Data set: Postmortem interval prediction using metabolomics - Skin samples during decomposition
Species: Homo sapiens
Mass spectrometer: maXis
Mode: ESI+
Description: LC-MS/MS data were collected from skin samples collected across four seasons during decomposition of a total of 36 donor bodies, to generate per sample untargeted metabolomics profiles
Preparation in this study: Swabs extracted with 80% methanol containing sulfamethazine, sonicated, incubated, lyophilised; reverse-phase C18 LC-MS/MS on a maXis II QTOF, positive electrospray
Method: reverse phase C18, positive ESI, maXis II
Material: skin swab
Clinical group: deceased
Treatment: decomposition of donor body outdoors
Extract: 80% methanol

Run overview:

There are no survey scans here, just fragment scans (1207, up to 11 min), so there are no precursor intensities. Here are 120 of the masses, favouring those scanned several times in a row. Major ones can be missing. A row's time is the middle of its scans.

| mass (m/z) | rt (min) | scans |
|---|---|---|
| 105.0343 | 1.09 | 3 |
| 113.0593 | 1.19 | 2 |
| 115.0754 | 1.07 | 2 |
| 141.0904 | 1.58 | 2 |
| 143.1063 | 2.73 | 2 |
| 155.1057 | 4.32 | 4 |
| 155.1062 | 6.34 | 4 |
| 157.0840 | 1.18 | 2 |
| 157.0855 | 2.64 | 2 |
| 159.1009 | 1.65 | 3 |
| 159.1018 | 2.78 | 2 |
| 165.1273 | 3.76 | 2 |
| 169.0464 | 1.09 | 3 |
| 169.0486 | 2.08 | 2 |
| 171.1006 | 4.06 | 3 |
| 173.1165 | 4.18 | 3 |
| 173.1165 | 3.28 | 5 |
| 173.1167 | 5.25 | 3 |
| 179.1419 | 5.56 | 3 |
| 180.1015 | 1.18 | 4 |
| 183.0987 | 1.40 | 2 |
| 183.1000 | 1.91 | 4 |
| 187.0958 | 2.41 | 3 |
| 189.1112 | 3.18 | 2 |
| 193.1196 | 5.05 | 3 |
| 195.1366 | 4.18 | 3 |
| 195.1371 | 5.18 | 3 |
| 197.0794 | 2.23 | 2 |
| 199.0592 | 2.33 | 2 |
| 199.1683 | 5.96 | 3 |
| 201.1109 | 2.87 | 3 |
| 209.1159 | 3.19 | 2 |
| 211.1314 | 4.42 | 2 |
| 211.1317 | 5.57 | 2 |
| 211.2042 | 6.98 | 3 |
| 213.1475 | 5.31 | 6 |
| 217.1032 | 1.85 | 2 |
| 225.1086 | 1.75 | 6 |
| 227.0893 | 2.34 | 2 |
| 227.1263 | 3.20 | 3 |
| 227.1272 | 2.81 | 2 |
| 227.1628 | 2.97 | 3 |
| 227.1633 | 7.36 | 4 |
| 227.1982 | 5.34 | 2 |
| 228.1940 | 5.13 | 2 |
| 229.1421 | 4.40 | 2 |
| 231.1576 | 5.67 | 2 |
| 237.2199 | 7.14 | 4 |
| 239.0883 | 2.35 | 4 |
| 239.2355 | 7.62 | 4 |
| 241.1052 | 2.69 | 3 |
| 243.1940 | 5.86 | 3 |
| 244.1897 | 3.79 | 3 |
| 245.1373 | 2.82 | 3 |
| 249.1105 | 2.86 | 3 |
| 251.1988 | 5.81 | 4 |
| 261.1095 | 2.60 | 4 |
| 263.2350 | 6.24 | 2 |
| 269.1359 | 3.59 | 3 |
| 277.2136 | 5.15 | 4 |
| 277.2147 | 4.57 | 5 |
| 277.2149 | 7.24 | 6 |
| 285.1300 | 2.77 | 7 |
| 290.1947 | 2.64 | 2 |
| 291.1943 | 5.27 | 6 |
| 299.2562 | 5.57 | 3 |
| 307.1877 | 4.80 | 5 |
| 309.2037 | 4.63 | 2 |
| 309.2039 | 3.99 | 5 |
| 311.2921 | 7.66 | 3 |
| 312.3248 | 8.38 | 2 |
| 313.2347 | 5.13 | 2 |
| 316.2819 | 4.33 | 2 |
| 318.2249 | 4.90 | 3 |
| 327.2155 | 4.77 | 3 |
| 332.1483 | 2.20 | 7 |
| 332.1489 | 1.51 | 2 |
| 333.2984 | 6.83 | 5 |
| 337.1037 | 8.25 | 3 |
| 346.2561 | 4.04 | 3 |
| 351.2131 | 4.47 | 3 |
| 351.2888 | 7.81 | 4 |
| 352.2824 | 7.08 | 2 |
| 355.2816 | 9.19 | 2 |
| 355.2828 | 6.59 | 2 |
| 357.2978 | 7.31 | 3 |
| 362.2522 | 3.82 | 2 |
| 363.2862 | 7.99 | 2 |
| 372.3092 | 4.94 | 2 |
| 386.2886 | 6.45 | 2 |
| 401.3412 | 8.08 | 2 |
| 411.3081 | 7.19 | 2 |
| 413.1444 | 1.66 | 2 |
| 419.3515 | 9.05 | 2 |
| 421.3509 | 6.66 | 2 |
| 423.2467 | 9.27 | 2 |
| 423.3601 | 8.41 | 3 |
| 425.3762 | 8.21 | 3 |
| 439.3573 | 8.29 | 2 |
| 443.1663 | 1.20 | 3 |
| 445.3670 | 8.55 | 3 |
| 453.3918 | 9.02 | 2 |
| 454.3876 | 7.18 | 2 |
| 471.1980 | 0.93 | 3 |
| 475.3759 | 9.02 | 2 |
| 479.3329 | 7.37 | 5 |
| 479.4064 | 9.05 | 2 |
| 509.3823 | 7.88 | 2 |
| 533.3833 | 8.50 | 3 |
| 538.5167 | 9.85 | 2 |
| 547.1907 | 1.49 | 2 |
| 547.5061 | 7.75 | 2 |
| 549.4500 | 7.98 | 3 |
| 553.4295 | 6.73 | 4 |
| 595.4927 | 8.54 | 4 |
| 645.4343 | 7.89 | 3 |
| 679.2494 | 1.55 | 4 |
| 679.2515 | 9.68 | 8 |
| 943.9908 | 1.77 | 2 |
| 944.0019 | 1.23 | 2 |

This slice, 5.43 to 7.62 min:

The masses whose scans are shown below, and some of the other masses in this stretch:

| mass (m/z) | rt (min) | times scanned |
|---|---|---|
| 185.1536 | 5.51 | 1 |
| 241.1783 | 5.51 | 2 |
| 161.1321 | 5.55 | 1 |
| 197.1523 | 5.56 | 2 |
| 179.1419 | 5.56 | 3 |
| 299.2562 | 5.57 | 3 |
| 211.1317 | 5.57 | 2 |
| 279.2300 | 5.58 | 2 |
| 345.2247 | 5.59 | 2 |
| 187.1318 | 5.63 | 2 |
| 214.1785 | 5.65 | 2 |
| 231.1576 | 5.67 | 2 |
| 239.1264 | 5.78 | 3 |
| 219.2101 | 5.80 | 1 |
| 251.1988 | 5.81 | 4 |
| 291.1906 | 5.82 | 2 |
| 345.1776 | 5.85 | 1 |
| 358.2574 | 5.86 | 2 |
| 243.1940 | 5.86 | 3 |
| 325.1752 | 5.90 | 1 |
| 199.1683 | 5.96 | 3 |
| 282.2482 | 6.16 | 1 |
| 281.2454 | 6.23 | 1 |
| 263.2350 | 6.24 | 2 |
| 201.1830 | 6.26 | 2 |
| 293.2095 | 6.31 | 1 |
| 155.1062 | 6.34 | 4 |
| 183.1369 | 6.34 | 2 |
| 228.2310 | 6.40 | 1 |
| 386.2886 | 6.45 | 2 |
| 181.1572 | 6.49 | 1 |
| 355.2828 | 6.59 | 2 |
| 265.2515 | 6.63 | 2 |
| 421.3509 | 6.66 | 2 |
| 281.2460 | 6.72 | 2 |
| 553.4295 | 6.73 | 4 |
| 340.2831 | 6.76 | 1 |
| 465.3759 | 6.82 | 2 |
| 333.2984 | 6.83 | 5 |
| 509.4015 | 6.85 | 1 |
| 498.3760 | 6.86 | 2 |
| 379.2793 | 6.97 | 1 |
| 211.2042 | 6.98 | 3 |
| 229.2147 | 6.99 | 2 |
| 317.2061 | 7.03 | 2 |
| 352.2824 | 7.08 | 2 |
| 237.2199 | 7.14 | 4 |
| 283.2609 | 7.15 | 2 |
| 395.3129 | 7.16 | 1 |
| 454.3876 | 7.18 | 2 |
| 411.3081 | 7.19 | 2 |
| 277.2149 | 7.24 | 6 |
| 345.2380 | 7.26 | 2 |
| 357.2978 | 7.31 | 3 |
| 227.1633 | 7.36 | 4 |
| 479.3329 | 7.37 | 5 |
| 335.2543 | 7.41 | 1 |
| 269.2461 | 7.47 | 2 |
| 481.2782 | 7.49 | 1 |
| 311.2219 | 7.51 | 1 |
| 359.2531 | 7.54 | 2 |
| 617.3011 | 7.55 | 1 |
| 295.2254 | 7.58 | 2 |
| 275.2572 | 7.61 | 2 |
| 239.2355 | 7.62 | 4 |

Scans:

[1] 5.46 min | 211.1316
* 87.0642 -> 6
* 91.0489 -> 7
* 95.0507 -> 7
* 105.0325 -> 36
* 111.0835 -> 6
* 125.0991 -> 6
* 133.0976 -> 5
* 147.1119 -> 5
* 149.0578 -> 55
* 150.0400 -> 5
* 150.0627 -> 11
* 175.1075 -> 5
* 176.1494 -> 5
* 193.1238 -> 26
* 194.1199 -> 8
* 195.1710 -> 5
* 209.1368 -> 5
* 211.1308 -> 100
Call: Best ion formula, uncertain: C12H19O3+.

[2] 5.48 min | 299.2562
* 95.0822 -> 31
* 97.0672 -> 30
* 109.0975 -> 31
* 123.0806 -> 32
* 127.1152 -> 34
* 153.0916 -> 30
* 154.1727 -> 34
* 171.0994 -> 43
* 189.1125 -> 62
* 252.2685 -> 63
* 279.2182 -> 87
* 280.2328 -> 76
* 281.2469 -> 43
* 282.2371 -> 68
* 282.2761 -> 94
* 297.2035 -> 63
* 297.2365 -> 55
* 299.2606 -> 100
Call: Best ion formula, uncertain: C18H35O3+. This scan alone may not settle the call. Much of the strong signal is not assigned to this ion.

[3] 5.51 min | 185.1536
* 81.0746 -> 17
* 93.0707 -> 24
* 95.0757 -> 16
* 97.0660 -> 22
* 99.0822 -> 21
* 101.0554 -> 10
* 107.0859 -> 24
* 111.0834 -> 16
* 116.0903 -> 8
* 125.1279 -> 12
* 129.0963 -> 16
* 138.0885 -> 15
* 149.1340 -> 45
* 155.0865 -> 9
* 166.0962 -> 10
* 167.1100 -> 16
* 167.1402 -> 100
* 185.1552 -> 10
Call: Composition C11H21O2+; not identified further.

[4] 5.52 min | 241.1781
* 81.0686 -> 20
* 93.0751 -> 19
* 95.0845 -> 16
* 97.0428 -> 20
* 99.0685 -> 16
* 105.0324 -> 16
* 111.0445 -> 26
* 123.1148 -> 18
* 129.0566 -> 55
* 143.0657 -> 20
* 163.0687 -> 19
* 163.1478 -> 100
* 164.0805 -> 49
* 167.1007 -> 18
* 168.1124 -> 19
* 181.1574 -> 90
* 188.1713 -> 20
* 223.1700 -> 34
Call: Best ion formula, uncertain: C14H25O3+.

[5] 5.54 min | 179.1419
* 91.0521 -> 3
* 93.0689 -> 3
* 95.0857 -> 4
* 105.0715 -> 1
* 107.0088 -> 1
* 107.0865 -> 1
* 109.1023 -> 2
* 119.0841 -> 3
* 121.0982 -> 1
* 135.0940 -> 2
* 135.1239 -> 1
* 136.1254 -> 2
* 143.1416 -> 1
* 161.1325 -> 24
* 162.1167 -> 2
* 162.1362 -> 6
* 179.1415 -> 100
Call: C12H19O+; most likely C12H18O as [M+H]+. No structure assigned.
Annotated peaks: 93.0689 C7H9+; 95.0857 C7H11+; 105.0715 C8H9+; 107.0865 C8H11+; 109.1023 C8H13+; 119.0841 C9H11+; 161.1325 C12H17+; 179.1415 precursor
Possible structures for C12H18O [M+H]+ (probability): 2-cyclohexylidenecyclohexan-1-one, O=C1CCCCC1=C1CCCCC1: 10%; 13-oxabicyclo[10.1.0]trideca-4,8-diene, C1=CCCC2OC2CCC=CCC1: 9%; Bicyclo[4.3.0]nonan-2-one, 8-isopropylidene-, CC(C)=C1CC2CCCC(=O)C2C1: 6%; not listed: 75%

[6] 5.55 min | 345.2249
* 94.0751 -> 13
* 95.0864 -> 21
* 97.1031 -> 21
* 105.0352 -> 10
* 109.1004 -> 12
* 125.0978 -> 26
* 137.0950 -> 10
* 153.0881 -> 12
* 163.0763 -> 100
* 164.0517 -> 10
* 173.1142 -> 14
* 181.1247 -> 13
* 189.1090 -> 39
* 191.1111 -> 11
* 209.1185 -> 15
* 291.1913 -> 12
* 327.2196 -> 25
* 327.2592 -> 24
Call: Best ion formula, uncertain: C18H33O6+. This scan alone may not settle the call.
Annotated peaks: 95.0864 C7H11+; 105.0352 C7H5O+; 109.1004 C8H13+; 125.0978 C8H13O+; 137.0950 C9H13O+; 163.0763 C10H11O2+; 327.2196 C18H31O5+

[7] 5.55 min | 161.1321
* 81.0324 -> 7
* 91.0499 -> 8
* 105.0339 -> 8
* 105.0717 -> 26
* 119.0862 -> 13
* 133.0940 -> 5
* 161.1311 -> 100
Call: Elutes with scan 5, and together they fit one molecule, C12H18O, as [M+H]+ there and [M+H-H2O]+ here. So this ion is probably C12H17+.
Annotated peaks: 105.0717 C8H9+; 119.0862 C9H11+; 161.1311 precursor

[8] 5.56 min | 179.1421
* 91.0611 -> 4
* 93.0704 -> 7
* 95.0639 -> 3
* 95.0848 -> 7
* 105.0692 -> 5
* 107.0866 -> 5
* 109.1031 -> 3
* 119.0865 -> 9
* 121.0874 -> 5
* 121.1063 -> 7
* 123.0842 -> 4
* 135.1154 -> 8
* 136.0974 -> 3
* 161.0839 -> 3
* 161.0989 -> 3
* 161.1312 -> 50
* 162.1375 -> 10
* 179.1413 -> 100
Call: C12H19O+; most likely C12H18O as [M+H]+. No structure assigned. This scan alone may not settle the call.
Annotated peaks: 93.0704 C7H9+; 95.0848 C7H11+; 105.0692 C8H9+; 107.0866 C8H11+; 119.0865 C9H11+; 135.1154 C10H15+; 161.1312 C12H17+; 179.1413 precursor

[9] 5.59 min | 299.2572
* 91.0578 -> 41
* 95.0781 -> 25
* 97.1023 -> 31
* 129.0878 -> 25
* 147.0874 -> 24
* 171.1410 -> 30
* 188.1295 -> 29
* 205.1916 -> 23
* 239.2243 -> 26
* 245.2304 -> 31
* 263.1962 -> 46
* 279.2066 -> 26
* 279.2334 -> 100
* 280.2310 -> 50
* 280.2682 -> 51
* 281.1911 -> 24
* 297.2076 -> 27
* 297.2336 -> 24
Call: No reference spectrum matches. No confident formula. Low-mass fragments fit 97.1023 C7H13+.

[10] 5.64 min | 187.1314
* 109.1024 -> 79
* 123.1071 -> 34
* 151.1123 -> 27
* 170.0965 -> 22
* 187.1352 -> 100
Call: Best ion formula, uncertain: C10H19O3+. This scan alone may not settle the call.
Annotated peaks: 109.1024 C8H13+; 151.1123 C10H15O+; 187.1352 precursor
Possible structures for C10H18O3 [M+H]+ (probability): 5-(2-hydroxy-3-methylbutyl)-4-methyloxolan-2-one, CC(C)C(O)CC1OC(=O)CC1C: 10%; not listed: 90%

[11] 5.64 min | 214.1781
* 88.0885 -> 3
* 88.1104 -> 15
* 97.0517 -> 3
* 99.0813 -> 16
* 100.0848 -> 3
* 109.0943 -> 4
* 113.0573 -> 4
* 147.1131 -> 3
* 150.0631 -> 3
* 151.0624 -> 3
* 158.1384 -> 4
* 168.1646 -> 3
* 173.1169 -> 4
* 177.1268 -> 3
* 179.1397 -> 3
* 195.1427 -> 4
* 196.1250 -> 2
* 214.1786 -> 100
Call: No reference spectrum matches. Ranked ion formulas (unconfirmed): C12H24NO2+, score 0.38. Low-mass fragments fit 158.1384 C6H16N5+, 88.1104 C5H14N+.

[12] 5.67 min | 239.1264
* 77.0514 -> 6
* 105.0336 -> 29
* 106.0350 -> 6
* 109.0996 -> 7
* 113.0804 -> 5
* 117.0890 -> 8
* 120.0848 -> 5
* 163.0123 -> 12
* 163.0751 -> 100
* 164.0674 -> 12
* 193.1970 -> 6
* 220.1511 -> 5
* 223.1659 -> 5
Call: C13H19O4+; most likely C13H18O4 as [M+H]+. No structure assigned. This scan alone may not settle the call.
Annotated peaks: 105.0336 C7H5O+; 109.0996 C8H13+; 163.0751 C10H11O2+
Possible structures for C13H18O4 [M+H]+ (probability): 1-(2-hydroxypropoxy)propan-2-yl benzoate, CC(O)COCC(C)OC(=O)c1ccccc1: 17%; 1-(1-hydroxypropan-2-yloxy)propan-2-yl benzoate, CC(CO)OCC(C)OC(=O)c1ccccc1: 8%; 2-(2-hydroxypropoxy)propyl benzoate, CC(O)COC(C)COC(=O)c1ccccc1: 8%; 3-(3-hydroxypropoxy)propyl benzoate, O=C(OCCCOCCCO)c1ccccc1: 5%; 2-(1-hydroxypropan-2-yloxy)propyl benzoate, CC(CO)OC(C)COC(=O)c1ccccc1: 4%; not listed: 58%

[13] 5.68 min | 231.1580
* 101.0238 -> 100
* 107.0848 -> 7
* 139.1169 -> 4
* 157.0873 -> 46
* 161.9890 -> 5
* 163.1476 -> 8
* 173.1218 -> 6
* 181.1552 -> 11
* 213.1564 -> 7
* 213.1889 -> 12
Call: [M+H]+ of C12H22O4; best candidate, uncertain: Dibutyl succinate, CCCCOC(=O)CCC(=O)OCCCC. This scan alone may not settle the call.
Annotated peaks: 101.0238 C4H5O3+; 107.0848 C8H11+; 157.0873 C8H13O3+
Possible structures for C12H22O4 [M+H]+ (probability): Dibutyl succinate, CCCCOC(=O)CCC(=O)OCCCC: 69%; Diisobutyl succinate, CC(C)COC(=O)CCC(=O)OCC(C)C: 4%; not listed: 27%

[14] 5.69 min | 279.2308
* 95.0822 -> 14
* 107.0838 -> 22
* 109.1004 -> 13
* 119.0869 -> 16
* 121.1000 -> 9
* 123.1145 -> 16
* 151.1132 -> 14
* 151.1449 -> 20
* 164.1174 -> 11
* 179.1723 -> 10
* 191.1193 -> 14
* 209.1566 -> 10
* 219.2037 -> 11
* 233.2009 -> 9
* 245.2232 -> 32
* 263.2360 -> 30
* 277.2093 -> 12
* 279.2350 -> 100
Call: Best ion formula, uncertain: C18H31O2+.

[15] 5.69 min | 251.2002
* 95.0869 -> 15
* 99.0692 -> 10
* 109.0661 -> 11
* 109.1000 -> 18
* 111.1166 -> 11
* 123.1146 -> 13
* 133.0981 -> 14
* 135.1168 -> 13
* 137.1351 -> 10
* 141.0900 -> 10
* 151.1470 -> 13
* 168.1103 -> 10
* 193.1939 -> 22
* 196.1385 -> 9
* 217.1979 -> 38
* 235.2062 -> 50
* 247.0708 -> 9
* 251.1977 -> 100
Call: Best ion formula, uncertain: C16H27O2+.

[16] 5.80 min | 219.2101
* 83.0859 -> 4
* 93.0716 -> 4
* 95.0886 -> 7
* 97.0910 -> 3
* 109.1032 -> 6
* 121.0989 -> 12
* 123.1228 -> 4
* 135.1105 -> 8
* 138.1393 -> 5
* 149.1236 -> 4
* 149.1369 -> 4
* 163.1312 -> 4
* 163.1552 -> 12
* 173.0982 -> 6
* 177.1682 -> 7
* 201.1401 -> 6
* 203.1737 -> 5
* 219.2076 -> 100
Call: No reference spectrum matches. No confident formula. Low-mass fragments fit 93.0716 C7H9+, 83.0859 C6H11+.

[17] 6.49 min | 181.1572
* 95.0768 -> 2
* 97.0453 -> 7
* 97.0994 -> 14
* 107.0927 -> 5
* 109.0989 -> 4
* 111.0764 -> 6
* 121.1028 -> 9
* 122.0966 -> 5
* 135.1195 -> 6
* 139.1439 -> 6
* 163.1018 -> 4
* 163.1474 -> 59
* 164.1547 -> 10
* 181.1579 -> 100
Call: Best ion formula, uncertain: C12H21O+. Possibly formed in the source.
Annotated peaks: 121.1028 C9H13+; 163.1474 C12H19+; 181.1579 precursor

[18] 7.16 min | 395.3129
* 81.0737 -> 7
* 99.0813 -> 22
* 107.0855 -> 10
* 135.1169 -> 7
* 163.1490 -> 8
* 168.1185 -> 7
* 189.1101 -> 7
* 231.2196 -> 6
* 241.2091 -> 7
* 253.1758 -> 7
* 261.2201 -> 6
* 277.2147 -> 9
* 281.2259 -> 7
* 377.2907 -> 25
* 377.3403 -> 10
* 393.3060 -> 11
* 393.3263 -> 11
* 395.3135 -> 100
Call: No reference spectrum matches. No confident formula. Low-mass fragments fit 163.1490 C12H19+.

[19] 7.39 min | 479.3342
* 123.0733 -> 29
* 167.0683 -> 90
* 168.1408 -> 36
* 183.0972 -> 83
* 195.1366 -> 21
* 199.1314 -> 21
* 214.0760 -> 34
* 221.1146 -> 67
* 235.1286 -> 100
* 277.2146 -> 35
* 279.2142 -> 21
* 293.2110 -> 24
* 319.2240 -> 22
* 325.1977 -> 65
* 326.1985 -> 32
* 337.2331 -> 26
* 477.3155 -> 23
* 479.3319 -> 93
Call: C26H48NaO6+; most likely C26H48O6 as [M+Na]+. No structure assigned. This scan alone may not settle the call.
Annotated peaks: 167.0683 C7H12NaO3+; 221.1146 C11H18NaO3+; 235.1286 C12H20NaO3+; 279.2142 C14H31O5+; 319.2240 C18H32NaO3+; 337.2331 C18H34NaO4+; 479.3319 precursor

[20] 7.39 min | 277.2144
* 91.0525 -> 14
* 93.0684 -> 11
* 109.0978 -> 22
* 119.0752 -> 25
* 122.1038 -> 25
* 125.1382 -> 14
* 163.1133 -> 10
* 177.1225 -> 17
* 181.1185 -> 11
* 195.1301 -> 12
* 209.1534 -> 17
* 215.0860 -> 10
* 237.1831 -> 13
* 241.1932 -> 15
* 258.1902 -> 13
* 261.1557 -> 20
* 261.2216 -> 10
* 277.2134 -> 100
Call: Best ion formula, uncertain: C18H29O2+. This scan alone may not settle the call.

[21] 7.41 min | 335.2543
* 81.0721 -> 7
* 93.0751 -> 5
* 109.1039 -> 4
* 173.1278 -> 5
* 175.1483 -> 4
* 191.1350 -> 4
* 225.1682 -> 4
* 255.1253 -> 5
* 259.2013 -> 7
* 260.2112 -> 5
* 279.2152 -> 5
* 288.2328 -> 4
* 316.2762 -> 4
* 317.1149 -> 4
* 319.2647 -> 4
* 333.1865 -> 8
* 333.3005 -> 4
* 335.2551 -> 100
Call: Best ion formula, uncertain: C19H36NaO3+. Another ion of the same compound would help confirm this.

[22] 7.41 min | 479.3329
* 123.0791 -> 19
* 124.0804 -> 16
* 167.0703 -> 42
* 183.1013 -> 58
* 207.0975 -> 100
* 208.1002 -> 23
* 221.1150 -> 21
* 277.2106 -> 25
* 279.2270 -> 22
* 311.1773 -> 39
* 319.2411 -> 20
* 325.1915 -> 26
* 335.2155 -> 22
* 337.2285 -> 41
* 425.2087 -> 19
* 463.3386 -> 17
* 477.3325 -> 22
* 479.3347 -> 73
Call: Best ion formula, uncertain: C26H48NaO6+. This scan alone may not settle the call.

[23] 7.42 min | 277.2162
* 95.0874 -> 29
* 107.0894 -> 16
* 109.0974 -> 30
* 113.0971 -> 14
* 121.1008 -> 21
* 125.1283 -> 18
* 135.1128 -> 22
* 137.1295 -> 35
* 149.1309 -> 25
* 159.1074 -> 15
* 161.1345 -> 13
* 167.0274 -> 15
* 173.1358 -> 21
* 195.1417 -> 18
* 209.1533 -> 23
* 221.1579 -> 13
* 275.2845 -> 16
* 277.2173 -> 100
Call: Best ion formula, uncertain: C18H29O2+. Much of the strong signal is not assigned to this ion.

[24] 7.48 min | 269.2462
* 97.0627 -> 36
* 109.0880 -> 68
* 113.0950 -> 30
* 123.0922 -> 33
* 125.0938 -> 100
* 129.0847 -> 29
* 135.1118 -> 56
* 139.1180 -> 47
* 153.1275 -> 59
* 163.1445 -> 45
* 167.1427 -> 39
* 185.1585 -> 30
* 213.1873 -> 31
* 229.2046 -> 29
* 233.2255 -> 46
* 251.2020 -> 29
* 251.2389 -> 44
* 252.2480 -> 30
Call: Best ion formula, uncertain: C17H33O2+. Much of the strong signal is not assigned to this ion.

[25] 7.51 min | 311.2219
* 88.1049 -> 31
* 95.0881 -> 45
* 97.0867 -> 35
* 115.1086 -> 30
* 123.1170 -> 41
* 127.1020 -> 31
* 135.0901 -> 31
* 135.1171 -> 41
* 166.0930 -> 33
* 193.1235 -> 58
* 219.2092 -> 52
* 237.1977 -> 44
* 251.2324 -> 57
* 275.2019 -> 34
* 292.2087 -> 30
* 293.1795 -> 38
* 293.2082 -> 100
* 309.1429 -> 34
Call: Best ion formula, uncertain: C18H31O4+.

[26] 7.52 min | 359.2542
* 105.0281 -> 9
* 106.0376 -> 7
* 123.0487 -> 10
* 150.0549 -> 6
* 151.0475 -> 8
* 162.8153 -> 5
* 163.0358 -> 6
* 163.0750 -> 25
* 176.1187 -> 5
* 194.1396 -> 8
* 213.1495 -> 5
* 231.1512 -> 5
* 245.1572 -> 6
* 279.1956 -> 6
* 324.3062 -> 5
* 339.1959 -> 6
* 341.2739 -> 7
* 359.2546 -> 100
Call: Best ion formula, uncertain: C21H36NaO3+. Another ion of the same compound would help confirm this.

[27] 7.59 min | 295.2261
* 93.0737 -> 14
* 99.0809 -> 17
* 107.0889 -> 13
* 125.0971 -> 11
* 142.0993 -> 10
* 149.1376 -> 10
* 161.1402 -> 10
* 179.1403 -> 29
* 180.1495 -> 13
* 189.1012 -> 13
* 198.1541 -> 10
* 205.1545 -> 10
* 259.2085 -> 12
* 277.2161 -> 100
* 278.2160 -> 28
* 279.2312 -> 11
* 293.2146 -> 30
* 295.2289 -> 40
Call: Composition C18H31O3+; not identified further.

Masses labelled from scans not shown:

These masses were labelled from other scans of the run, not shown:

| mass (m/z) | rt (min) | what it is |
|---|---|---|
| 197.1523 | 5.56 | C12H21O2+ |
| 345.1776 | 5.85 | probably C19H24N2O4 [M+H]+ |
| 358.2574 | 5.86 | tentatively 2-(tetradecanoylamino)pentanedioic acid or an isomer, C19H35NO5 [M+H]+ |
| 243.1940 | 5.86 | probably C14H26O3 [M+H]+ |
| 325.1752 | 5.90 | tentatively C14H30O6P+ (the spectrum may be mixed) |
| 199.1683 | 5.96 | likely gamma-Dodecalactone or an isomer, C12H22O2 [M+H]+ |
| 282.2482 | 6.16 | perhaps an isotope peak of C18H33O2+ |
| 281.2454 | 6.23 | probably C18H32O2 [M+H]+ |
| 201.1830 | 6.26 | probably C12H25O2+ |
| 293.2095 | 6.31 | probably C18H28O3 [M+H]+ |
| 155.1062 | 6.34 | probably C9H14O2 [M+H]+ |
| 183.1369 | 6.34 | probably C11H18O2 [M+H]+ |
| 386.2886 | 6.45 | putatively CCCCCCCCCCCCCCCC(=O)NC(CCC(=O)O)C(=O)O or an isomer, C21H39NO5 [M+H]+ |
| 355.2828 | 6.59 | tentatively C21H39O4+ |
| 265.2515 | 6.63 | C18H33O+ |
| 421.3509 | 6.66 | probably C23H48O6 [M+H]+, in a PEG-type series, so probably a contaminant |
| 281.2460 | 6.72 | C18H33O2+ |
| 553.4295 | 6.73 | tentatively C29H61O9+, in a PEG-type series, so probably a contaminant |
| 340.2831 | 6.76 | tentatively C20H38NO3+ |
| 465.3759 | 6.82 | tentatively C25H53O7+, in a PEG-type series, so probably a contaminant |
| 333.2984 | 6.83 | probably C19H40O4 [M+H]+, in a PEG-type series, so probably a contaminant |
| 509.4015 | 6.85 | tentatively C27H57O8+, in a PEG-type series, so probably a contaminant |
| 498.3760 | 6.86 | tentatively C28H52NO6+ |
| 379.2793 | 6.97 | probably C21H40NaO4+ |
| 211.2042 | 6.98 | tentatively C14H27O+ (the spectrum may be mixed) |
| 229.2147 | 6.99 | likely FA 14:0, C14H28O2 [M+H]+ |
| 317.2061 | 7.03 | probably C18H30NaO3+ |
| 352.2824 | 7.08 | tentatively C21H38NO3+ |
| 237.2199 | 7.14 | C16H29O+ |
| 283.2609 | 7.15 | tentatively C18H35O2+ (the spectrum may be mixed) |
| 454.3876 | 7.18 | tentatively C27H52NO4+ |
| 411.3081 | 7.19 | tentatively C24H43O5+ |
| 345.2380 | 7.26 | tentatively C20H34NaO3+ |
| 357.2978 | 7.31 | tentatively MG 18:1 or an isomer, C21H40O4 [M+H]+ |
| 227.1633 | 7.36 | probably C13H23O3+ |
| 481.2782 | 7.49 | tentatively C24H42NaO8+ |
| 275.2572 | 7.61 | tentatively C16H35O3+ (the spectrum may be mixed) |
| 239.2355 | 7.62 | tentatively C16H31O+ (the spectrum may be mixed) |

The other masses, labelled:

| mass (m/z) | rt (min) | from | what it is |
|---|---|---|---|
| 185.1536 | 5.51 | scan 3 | probably C11H21O2+ |
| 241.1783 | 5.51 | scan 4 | tentatively C14H25O3+ |
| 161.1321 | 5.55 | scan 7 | tentatively C12H17+ |
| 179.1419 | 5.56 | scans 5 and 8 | probably C12H18O [M+H]+ |
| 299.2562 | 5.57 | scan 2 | tentatively C18H35O3+ (the spectrum may be mixed) |
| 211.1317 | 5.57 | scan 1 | tentatively C12H19O3+ |
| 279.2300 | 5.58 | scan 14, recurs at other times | tentatively C18H31O2+ (perhaps background, or a peak's tail) |
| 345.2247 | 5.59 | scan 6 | tentatively C18H33O6+ |
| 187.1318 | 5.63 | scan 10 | tentatively C10H19O3+ |
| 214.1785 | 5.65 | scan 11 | unassigned |
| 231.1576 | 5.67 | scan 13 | tentatively Dibutyl succinate, C12H22O4 [M+H]+, usually a lab contaminant |
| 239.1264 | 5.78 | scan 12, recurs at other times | probably C13H18O4 [M+H]+ (perhaps background, or a peak's tail) |
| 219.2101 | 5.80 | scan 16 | unassigned |
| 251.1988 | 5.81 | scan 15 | tentatively C16H27O2+ |
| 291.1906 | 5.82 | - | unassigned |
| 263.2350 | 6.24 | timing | probably [M+H-H2O]+ of the molecule that gives 281.2454 (C18H32O2) |
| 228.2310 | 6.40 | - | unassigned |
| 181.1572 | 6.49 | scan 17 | tentatively C12H21O+ |
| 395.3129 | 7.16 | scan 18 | unassigned |
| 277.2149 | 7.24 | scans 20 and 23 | tentatively C18H29O2+ |
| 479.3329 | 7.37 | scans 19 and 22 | probably C26H48O6 [M+Na]+ |
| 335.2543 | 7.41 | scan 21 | tentatively C19H36NaO3+ |
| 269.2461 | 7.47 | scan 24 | tentatively C17H33O2+ (the spectrum may be mixed) |
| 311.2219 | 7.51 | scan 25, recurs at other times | tentatively C18H31O4+ (perhaps background, or a peak's tail) |
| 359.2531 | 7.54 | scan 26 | tentatively C21H36NaO3+ |
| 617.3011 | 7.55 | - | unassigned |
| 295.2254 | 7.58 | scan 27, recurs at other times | probably C18H31O3+ (perhaps background, or a peak's tail) |

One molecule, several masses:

- At 6.23 min, 2 masses probably come from one molecule, C18H32O2: 281.2454 [M+H]+ and 263.2350 [M+H-H2O]+.